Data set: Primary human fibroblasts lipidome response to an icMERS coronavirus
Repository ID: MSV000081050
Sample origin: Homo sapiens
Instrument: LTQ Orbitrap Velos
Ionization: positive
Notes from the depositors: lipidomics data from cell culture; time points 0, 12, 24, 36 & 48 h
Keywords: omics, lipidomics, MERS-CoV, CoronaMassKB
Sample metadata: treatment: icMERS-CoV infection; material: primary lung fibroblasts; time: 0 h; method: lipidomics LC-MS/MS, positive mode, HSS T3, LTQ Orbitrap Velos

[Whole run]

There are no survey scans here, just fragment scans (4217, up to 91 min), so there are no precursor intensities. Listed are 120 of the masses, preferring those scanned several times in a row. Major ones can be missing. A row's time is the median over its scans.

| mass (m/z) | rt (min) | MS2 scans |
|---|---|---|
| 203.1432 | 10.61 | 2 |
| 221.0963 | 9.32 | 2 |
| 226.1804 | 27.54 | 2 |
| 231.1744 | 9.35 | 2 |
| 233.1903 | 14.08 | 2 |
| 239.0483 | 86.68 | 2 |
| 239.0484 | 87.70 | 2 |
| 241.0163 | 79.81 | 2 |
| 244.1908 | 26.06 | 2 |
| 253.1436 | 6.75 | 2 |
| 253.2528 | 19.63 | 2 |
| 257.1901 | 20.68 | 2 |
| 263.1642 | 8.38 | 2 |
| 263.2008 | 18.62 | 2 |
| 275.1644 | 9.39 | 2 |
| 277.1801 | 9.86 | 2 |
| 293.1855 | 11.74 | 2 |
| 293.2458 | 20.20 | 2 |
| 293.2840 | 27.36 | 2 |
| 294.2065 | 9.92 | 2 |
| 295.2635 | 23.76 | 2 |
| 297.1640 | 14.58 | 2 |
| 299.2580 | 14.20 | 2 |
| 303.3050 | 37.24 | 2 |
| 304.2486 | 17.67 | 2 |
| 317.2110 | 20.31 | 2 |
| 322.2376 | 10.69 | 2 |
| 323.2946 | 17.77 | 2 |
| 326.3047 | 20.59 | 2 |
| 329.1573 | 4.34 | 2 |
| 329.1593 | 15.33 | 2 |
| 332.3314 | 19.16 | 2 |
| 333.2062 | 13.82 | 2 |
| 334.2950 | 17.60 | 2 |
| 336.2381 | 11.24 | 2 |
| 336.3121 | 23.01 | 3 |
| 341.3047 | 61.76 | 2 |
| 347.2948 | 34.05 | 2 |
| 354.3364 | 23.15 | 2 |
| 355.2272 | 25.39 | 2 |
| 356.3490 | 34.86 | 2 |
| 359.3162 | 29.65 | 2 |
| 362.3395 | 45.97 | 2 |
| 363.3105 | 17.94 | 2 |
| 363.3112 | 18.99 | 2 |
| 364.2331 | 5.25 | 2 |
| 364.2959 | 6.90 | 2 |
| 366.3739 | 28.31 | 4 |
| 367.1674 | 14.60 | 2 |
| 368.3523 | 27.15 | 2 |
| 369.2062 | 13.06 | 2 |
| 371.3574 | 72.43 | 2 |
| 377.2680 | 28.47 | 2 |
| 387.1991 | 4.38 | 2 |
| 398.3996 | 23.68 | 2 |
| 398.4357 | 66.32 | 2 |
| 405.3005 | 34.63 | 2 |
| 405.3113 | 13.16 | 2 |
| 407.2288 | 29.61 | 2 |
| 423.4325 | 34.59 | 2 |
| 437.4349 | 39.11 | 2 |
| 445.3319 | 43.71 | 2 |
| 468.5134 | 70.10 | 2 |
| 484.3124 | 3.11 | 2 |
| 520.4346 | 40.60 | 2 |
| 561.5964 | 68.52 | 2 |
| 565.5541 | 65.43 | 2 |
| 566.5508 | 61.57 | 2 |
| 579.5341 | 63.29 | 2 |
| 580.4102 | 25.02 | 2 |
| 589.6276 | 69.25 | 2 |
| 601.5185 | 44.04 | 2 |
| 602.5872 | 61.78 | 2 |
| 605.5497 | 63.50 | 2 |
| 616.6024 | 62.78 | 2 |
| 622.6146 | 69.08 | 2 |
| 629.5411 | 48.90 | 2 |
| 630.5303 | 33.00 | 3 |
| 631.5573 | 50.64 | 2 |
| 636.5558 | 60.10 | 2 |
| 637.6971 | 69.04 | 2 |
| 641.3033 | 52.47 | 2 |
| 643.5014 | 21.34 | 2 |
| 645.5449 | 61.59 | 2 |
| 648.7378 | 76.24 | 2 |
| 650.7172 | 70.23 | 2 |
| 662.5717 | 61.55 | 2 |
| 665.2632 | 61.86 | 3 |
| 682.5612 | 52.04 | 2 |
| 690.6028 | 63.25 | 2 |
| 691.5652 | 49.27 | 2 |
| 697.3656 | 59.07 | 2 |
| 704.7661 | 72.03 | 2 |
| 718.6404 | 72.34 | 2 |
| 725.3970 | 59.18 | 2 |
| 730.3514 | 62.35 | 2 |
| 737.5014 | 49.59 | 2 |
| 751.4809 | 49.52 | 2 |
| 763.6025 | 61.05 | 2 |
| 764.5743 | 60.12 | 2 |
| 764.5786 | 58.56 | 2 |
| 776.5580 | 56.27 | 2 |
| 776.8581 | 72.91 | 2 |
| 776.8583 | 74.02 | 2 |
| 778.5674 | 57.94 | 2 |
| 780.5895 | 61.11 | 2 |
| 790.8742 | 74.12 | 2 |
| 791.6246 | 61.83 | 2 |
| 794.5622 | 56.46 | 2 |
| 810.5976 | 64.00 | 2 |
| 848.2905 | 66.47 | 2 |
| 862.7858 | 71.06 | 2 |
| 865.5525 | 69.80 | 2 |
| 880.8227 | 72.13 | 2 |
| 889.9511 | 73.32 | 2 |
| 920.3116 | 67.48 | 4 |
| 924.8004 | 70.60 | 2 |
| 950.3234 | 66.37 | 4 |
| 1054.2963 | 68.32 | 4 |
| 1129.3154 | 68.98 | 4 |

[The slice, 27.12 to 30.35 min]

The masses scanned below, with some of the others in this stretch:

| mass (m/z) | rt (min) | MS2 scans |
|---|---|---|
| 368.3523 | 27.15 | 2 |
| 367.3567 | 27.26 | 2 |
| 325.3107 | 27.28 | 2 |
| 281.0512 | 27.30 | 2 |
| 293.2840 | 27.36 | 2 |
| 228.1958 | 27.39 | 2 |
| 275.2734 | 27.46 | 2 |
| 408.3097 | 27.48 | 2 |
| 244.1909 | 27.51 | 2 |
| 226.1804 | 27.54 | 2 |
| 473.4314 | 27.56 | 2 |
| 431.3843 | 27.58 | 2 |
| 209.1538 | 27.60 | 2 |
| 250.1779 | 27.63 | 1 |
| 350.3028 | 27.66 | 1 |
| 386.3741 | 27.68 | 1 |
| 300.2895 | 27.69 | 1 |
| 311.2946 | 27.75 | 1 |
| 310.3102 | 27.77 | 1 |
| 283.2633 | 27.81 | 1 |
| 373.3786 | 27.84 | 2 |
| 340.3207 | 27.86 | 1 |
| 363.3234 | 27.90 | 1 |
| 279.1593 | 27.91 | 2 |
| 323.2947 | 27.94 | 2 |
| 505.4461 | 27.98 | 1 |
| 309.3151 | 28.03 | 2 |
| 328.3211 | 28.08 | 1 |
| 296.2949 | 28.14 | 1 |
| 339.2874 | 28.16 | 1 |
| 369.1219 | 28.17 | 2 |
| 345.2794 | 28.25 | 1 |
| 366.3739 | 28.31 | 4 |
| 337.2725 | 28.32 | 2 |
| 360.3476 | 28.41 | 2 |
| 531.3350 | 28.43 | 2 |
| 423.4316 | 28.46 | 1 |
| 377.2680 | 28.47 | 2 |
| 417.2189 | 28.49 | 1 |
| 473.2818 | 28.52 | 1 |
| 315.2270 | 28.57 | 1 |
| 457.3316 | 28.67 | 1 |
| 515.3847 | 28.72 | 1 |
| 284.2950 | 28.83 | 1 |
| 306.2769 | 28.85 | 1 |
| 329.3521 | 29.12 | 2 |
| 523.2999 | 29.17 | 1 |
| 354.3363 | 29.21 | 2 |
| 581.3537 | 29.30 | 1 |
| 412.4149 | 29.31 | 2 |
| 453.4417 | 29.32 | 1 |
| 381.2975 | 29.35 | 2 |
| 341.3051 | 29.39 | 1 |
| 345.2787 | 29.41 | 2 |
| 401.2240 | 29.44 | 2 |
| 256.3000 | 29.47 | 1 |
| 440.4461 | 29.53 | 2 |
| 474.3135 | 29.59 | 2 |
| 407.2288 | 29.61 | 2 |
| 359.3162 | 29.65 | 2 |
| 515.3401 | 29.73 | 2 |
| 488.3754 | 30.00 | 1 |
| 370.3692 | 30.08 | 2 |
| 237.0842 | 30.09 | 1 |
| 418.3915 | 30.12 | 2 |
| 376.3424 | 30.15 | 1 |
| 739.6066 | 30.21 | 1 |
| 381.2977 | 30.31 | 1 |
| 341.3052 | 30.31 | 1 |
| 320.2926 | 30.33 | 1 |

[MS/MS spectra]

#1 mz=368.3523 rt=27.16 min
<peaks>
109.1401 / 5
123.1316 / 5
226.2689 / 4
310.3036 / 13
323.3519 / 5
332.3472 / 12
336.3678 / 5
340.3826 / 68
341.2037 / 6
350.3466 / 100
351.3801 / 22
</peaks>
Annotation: Best ion formula, uncertain: C23H46NO2+. Some main peaks are unassigned, so the spectrum may be mixed.

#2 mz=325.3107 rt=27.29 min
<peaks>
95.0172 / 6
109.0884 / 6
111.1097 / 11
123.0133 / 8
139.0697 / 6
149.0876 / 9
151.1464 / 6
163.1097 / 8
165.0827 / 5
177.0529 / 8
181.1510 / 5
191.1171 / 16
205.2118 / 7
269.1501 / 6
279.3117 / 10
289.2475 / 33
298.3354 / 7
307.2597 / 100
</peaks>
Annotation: Ion formula C21H41O2+; adduct and structure open. A better scan would help confirm this. Some main peaks are unassigned, so the spectrum may be mixed.

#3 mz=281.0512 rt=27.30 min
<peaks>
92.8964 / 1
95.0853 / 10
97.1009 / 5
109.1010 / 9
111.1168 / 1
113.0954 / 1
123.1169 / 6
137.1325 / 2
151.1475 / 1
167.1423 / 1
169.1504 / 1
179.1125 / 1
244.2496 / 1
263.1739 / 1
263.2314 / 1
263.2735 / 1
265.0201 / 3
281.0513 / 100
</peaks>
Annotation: No confident formula. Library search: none.

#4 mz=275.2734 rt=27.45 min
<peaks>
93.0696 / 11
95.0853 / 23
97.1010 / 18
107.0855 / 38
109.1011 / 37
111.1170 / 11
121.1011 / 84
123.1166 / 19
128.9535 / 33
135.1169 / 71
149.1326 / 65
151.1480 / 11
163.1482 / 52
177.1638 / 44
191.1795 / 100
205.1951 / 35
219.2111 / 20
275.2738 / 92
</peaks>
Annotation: Ion formula C20H35+; adduct and structure open. (p = 1.00).
Annotated peaks: 275.2738: C20H35+ (precursor) | 219.2111: C16H27+ (loss of C4H8) | 205.1951: C15H25+ (loss of C5H10) | 191.1795: C14H23+ (loss of C6H12) | 177.1638: C13H21+ (loss of C7H14) | 163.1482: C12H19+ | 151.1480: C11H19+ | 149.1326: C11H17+ | 135.1169: C10H15+ | 123.1166: C9H15+ | 121.1011: C9H13+ | 111.1170: C8H15+ | 109.1011: C8H13+ | 107.0855: C8H11+ | 97.1010: C7H13+ | 95.0853: C7H11+ | 93.0696: C7H9+

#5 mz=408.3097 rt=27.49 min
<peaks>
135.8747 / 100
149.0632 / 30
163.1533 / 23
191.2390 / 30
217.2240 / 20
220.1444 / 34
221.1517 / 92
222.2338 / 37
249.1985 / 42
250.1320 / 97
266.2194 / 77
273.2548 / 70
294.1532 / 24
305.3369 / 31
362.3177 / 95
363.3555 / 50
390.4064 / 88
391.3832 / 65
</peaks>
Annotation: Best ion formula, uncertain: C24H42NO4+. A better scan would help confirm this. Some main peaks are unassigned, so the spectrum may be mixed.

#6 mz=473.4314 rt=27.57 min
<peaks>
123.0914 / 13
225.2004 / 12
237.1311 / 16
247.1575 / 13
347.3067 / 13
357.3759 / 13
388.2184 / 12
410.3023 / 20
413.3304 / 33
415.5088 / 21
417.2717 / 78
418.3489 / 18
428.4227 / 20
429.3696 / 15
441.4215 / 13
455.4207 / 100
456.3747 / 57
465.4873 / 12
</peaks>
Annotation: Best ion formula, uncertain: C27H57N2O4+. Some main peaks are unassigned, so the spectrum may be mixed.

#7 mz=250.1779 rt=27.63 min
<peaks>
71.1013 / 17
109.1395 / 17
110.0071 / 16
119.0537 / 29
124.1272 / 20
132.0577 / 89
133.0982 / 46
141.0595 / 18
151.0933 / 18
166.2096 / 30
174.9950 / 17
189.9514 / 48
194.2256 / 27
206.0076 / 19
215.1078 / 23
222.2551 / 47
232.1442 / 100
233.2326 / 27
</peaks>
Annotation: Best ion formula, uncertain: C13H25NNaO2+. Another ion of the same compound would help confirm this. Some main peaks are unassigned, so the spectrum may be mixed.

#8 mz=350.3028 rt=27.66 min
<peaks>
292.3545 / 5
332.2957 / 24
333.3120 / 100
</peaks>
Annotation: Best ion formula, uncertain: C20H41NNaO2+. Another ion of the same compound would help confirm this. Some main peaks are unassigned, so the spectrum may be mixed.

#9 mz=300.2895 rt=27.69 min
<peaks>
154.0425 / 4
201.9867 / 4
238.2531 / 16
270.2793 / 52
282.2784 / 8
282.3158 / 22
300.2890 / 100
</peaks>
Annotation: Likely formula C18H37NO2 ([M+H]+, ion C18H38NO2+). (p = 0.96).
Annotated peaks: 300.2890: C18H38NO2+ (precursor) | 282.2784: C18H36NO+ (loss of H2O) | 270.2793: C17H36NO+ (loss of CH2O) | 238.2531: C16H32N+ (loss of C2H6O2)

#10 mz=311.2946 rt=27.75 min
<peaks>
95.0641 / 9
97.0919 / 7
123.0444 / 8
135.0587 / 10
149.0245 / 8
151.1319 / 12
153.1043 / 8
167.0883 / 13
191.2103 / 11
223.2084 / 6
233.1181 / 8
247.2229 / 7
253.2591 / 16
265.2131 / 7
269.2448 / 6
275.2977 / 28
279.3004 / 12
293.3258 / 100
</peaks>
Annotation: Best ion formula, uncertain: C20H39O2+. Some main peaks are unassigned, so the spectrum may be mixed.

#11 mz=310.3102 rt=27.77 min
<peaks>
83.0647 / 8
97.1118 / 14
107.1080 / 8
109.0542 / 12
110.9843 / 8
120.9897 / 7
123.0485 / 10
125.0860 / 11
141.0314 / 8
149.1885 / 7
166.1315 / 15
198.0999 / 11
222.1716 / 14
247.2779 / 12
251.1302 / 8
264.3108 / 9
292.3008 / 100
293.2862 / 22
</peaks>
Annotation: Ion formula C20H40NO+; adduct and structure open.

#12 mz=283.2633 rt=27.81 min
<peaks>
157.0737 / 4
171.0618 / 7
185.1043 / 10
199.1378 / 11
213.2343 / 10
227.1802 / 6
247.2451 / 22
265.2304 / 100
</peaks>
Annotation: Best ion formula, uncertain: C18H35O2+. Some main peaks are unassigned, so the spectrum may be mixed.

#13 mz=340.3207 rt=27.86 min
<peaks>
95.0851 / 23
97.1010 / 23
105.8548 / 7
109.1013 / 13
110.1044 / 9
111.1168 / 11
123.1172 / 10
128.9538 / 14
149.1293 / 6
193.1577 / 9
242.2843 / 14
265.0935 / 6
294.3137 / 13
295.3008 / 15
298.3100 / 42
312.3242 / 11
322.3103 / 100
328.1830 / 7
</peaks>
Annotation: Losses from the precursor: H2O to 322.3103, C2H2O to 298.3100. Formula candidates: C21H42NO2+ 0.95. Top candidate: [M+H]+ of C21H41NO2. Under C21H42NO2+: assigned ions: 322.3103 C21H40NO+, 298.3100 C19H40NO+, 295.3008 C20H39O+, 242.2843 C16H36N+, 123.1172 C9H15+, 111.1168 C8H15+, 109.1013 C8H13+, 97.1010 C7H13+, 95.0851 C7H11+. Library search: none.

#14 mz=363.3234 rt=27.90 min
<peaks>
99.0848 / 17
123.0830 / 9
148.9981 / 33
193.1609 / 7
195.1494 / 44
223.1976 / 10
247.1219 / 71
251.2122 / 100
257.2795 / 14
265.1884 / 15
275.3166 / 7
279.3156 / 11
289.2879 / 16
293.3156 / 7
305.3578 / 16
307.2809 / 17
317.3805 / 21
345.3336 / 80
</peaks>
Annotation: Ion formula C22H44NaO2+; adduct and structure open. A better scan would help confirm this. Some main peaks are unassigned, so the spectrum may be mixed.

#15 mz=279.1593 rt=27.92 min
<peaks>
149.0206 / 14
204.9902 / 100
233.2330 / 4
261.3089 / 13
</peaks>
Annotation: Ion formula C16H23O4+; adduct and structure open. A better scan would help confirm this. Some main peaks are unassigned, so the spectrum may be mixed.

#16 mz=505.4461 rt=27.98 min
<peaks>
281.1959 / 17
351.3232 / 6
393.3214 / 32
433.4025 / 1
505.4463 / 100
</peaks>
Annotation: Formula candidates: C29H61O6+ 0.66. Top candidate: [M+H]+ of C29H60O6. Under C29H61O6+: assigned ions: 433.4025 C29H53O2+, 393.3214 C21H45O6+, 281.1959 C13H29O6+. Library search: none.

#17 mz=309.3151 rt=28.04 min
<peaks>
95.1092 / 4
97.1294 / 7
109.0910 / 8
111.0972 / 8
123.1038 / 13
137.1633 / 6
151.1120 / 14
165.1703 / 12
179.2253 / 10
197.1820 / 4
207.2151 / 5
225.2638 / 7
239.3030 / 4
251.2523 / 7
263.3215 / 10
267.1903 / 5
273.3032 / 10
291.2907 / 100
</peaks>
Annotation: Ion formula C21H41O+; adduct and structure open. A better scan would help confirm this. Some main peaks are unassigned, so the spectrum may be mixed.

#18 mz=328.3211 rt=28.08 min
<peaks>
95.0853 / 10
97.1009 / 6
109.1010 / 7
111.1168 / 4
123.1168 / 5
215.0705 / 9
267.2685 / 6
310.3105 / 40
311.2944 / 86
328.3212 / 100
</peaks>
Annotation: [M+H]+ of C20H41NO2; probably NAE 18:0, CCCCCCCCCCCCCCCCCC(=O)NCCO or a near isomer. (p = 0.70).
Annotated peaks: 328.3212: C20H42NO2+ (precursor) | 311.2944: C20H39O2+ (loss of NH3) | 310.3105: C20H40NO+ (loss of H2O) | 267.2685: C18H35O+ (loss of C2H7NO) | 123.1168: C9H15+ | 111.1168: C8H15+ | 109.1010: C8H13+ | 97.1009: C7H13+ | 95.0853: C7H11+

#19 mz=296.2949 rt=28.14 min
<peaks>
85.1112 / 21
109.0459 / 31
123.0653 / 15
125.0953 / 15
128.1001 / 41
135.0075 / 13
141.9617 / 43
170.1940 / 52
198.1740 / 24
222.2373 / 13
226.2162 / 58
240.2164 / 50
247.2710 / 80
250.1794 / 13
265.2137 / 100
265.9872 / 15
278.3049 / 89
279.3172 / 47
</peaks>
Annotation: Best ion formula, uncertain: C19H38NO+. Some main peaks are unassigned, so the spectrum may be mixed.

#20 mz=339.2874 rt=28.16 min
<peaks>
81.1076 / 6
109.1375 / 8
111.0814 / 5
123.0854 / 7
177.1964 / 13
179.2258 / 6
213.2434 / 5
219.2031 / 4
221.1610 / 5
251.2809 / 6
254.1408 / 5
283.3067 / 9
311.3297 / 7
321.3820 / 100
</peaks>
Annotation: Ion formula C19H40NaO3+; adduct and structure open. Another ion of the same compound would help confirm this. Some main peaks are unassigned, so the spectrum may be mixed.

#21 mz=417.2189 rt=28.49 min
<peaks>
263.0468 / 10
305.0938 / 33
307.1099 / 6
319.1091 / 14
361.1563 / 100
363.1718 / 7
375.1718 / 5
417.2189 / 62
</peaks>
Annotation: Losses from the precursor: C4H8 to 361.1563. Formula candidates: C24H34O4P+ 0.45. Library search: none.

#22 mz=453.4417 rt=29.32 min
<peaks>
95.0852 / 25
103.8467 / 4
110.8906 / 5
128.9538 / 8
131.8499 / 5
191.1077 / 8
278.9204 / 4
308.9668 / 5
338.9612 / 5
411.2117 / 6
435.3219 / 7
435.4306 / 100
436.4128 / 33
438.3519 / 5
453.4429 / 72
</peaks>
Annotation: Ion formula C28H57N2O2+; adduct and structure open. (p = 0.98).
Annotated peaks: 453.4429: C28H57N2O2+ (precursor) | 435.4306: C28H55N2O+ (loss of H2O) | 95.0852: C7H11+

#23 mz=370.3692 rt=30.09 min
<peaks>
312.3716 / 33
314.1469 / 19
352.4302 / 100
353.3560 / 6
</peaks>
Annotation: Ion formula C23H48NO2+; adduct and structure open. A better scan would help confirm this. Some main peaks are unassigned, so the spectrum may be mixed.

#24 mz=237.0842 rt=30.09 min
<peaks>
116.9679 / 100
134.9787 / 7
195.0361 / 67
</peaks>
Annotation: Reads as calcium adduct ion (CaC8H21O3S+). (p = 0.93)

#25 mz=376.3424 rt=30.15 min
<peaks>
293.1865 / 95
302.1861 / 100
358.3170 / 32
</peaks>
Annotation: Best ion formula, uncertain: C21H46NO4+. A better scan would help confirm this.

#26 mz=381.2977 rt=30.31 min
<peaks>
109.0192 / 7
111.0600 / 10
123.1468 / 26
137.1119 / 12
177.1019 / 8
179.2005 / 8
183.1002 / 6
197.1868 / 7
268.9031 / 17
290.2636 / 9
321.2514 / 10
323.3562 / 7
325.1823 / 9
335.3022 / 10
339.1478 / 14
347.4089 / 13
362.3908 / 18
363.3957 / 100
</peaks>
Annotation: Best ion formula, uncertain: C21H42NaO4+. A better scan would help confirm this. Some main peaks are unassigned, so the spectrum may be mixed.

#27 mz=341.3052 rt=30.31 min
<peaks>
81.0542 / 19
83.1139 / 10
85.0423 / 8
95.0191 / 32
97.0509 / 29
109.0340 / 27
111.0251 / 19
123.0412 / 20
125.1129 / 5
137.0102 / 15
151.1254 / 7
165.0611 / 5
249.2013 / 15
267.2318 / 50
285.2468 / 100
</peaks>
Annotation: Best ion formula, uncertain: C21H41O3+. Some main peaks are unassigned, so the spectrum may be mixed.

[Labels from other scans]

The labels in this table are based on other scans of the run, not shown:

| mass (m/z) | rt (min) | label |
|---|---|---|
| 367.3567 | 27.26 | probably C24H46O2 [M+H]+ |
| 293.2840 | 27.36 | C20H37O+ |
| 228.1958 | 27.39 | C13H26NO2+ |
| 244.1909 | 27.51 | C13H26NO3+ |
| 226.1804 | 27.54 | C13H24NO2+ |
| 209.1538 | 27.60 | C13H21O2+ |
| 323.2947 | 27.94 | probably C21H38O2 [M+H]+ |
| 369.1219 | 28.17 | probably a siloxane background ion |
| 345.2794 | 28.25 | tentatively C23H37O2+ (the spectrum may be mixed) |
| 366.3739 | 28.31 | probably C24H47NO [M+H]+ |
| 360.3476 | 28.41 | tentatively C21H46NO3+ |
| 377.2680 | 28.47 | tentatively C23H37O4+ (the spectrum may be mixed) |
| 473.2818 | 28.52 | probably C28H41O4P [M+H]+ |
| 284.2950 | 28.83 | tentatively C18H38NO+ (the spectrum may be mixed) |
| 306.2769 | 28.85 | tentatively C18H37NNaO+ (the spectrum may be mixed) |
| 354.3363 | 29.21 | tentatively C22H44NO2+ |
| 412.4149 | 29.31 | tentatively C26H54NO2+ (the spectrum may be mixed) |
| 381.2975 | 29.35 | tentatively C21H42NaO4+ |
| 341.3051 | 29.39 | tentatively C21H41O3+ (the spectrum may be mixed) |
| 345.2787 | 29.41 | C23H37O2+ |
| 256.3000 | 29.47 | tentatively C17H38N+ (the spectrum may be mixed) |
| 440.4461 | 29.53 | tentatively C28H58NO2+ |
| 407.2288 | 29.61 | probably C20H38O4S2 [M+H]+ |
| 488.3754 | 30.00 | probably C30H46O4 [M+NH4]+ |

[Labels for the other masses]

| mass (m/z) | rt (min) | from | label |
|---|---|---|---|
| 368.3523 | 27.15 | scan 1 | tentatively C23H46NO2+ (the spectrum may be mixed) |
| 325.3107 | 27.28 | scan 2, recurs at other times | probably C21H41O2+ (the spectrum may be mixed) (perhaps background, or a peak's tail) |
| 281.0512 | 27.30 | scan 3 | no label |
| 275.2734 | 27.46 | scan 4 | C20H35+ |
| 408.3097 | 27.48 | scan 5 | tentatively C24H42NO4+ (the spectrum may be mixed) |
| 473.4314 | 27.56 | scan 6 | tentatively C27H57N2O4+ (the spectrum may be mixed) |
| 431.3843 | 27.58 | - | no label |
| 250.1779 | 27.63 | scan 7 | tentatively C13H25NNaO2+ (the spectrum may be mixed) |
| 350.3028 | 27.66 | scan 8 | tentatively C20H41NNaO2+ (the spectrum may be mixed) |
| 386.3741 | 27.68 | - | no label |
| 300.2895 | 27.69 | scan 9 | probably C18H37NO2 [M+H]+ |
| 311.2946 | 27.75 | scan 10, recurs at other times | tentatively C20H39O2+ (the spectrum may be mixed) (perhaps background, or a peak's tail) |
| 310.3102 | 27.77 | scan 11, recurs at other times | probably C20H40NO+ (perhaps background, or a peak's tail) |
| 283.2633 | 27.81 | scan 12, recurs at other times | tentatively C18H35O2+ (the spectrum may be mixed) (perhaps background, or a peak's tail) |
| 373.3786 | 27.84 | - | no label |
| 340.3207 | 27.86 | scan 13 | no label |
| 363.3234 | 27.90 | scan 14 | probably C22H44NaO2+ (the spectrum may be mixed) |
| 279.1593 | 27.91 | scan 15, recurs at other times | probably C16H23O4+ (the spectrum may be mixed) (perhaps background, or a peak's tail) |
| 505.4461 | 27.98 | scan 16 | no label |
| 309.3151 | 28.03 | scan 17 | probably C21H41O+ (the spectrum may be mixed) |
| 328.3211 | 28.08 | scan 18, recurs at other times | likely NAE 18:0 or an isomer, C20H41NO2 [M+H]+ (perhaps background, or a peak's tail) |
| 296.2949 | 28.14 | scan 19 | tentatively C19H38NO+ (the spectrum may be mixed) |
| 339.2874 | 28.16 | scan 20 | probably C19H40NaO3+ (the spectrum may be mixed) |
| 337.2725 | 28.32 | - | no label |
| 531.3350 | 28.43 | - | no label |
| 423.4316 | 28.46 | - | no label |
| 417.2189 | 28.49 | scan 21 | no label |
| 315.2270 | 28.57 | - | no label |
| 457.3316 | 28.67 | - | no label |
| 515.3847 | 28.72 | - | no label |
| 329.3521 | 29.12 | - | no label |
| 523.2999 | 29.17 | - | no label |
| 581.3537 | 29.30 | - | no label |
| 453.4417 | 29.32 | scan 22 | C28H57N2O2+ |
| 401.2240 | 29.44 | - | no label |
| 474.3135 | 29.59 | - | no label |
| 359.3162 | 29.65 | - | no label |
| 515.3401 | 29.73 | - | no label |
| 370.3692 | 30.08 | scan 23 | probably C23H48NO2+ (the spectrum may be mixed) |
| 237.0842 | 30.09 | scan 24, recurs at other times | probably a calcium adduct ion (perhaps background, or a peak's tail) |
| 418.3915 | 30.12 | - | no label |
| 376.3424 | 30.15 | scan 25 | tentatively C21H46NO4+ |
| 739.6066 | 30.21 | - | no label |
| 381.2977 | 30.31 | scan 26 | tentatively C21H42NaO4+ (the spectrum may be mixed) |
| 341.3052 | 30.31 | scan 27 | tentatively C21H41O3+ (the spectrum may be mixed) |
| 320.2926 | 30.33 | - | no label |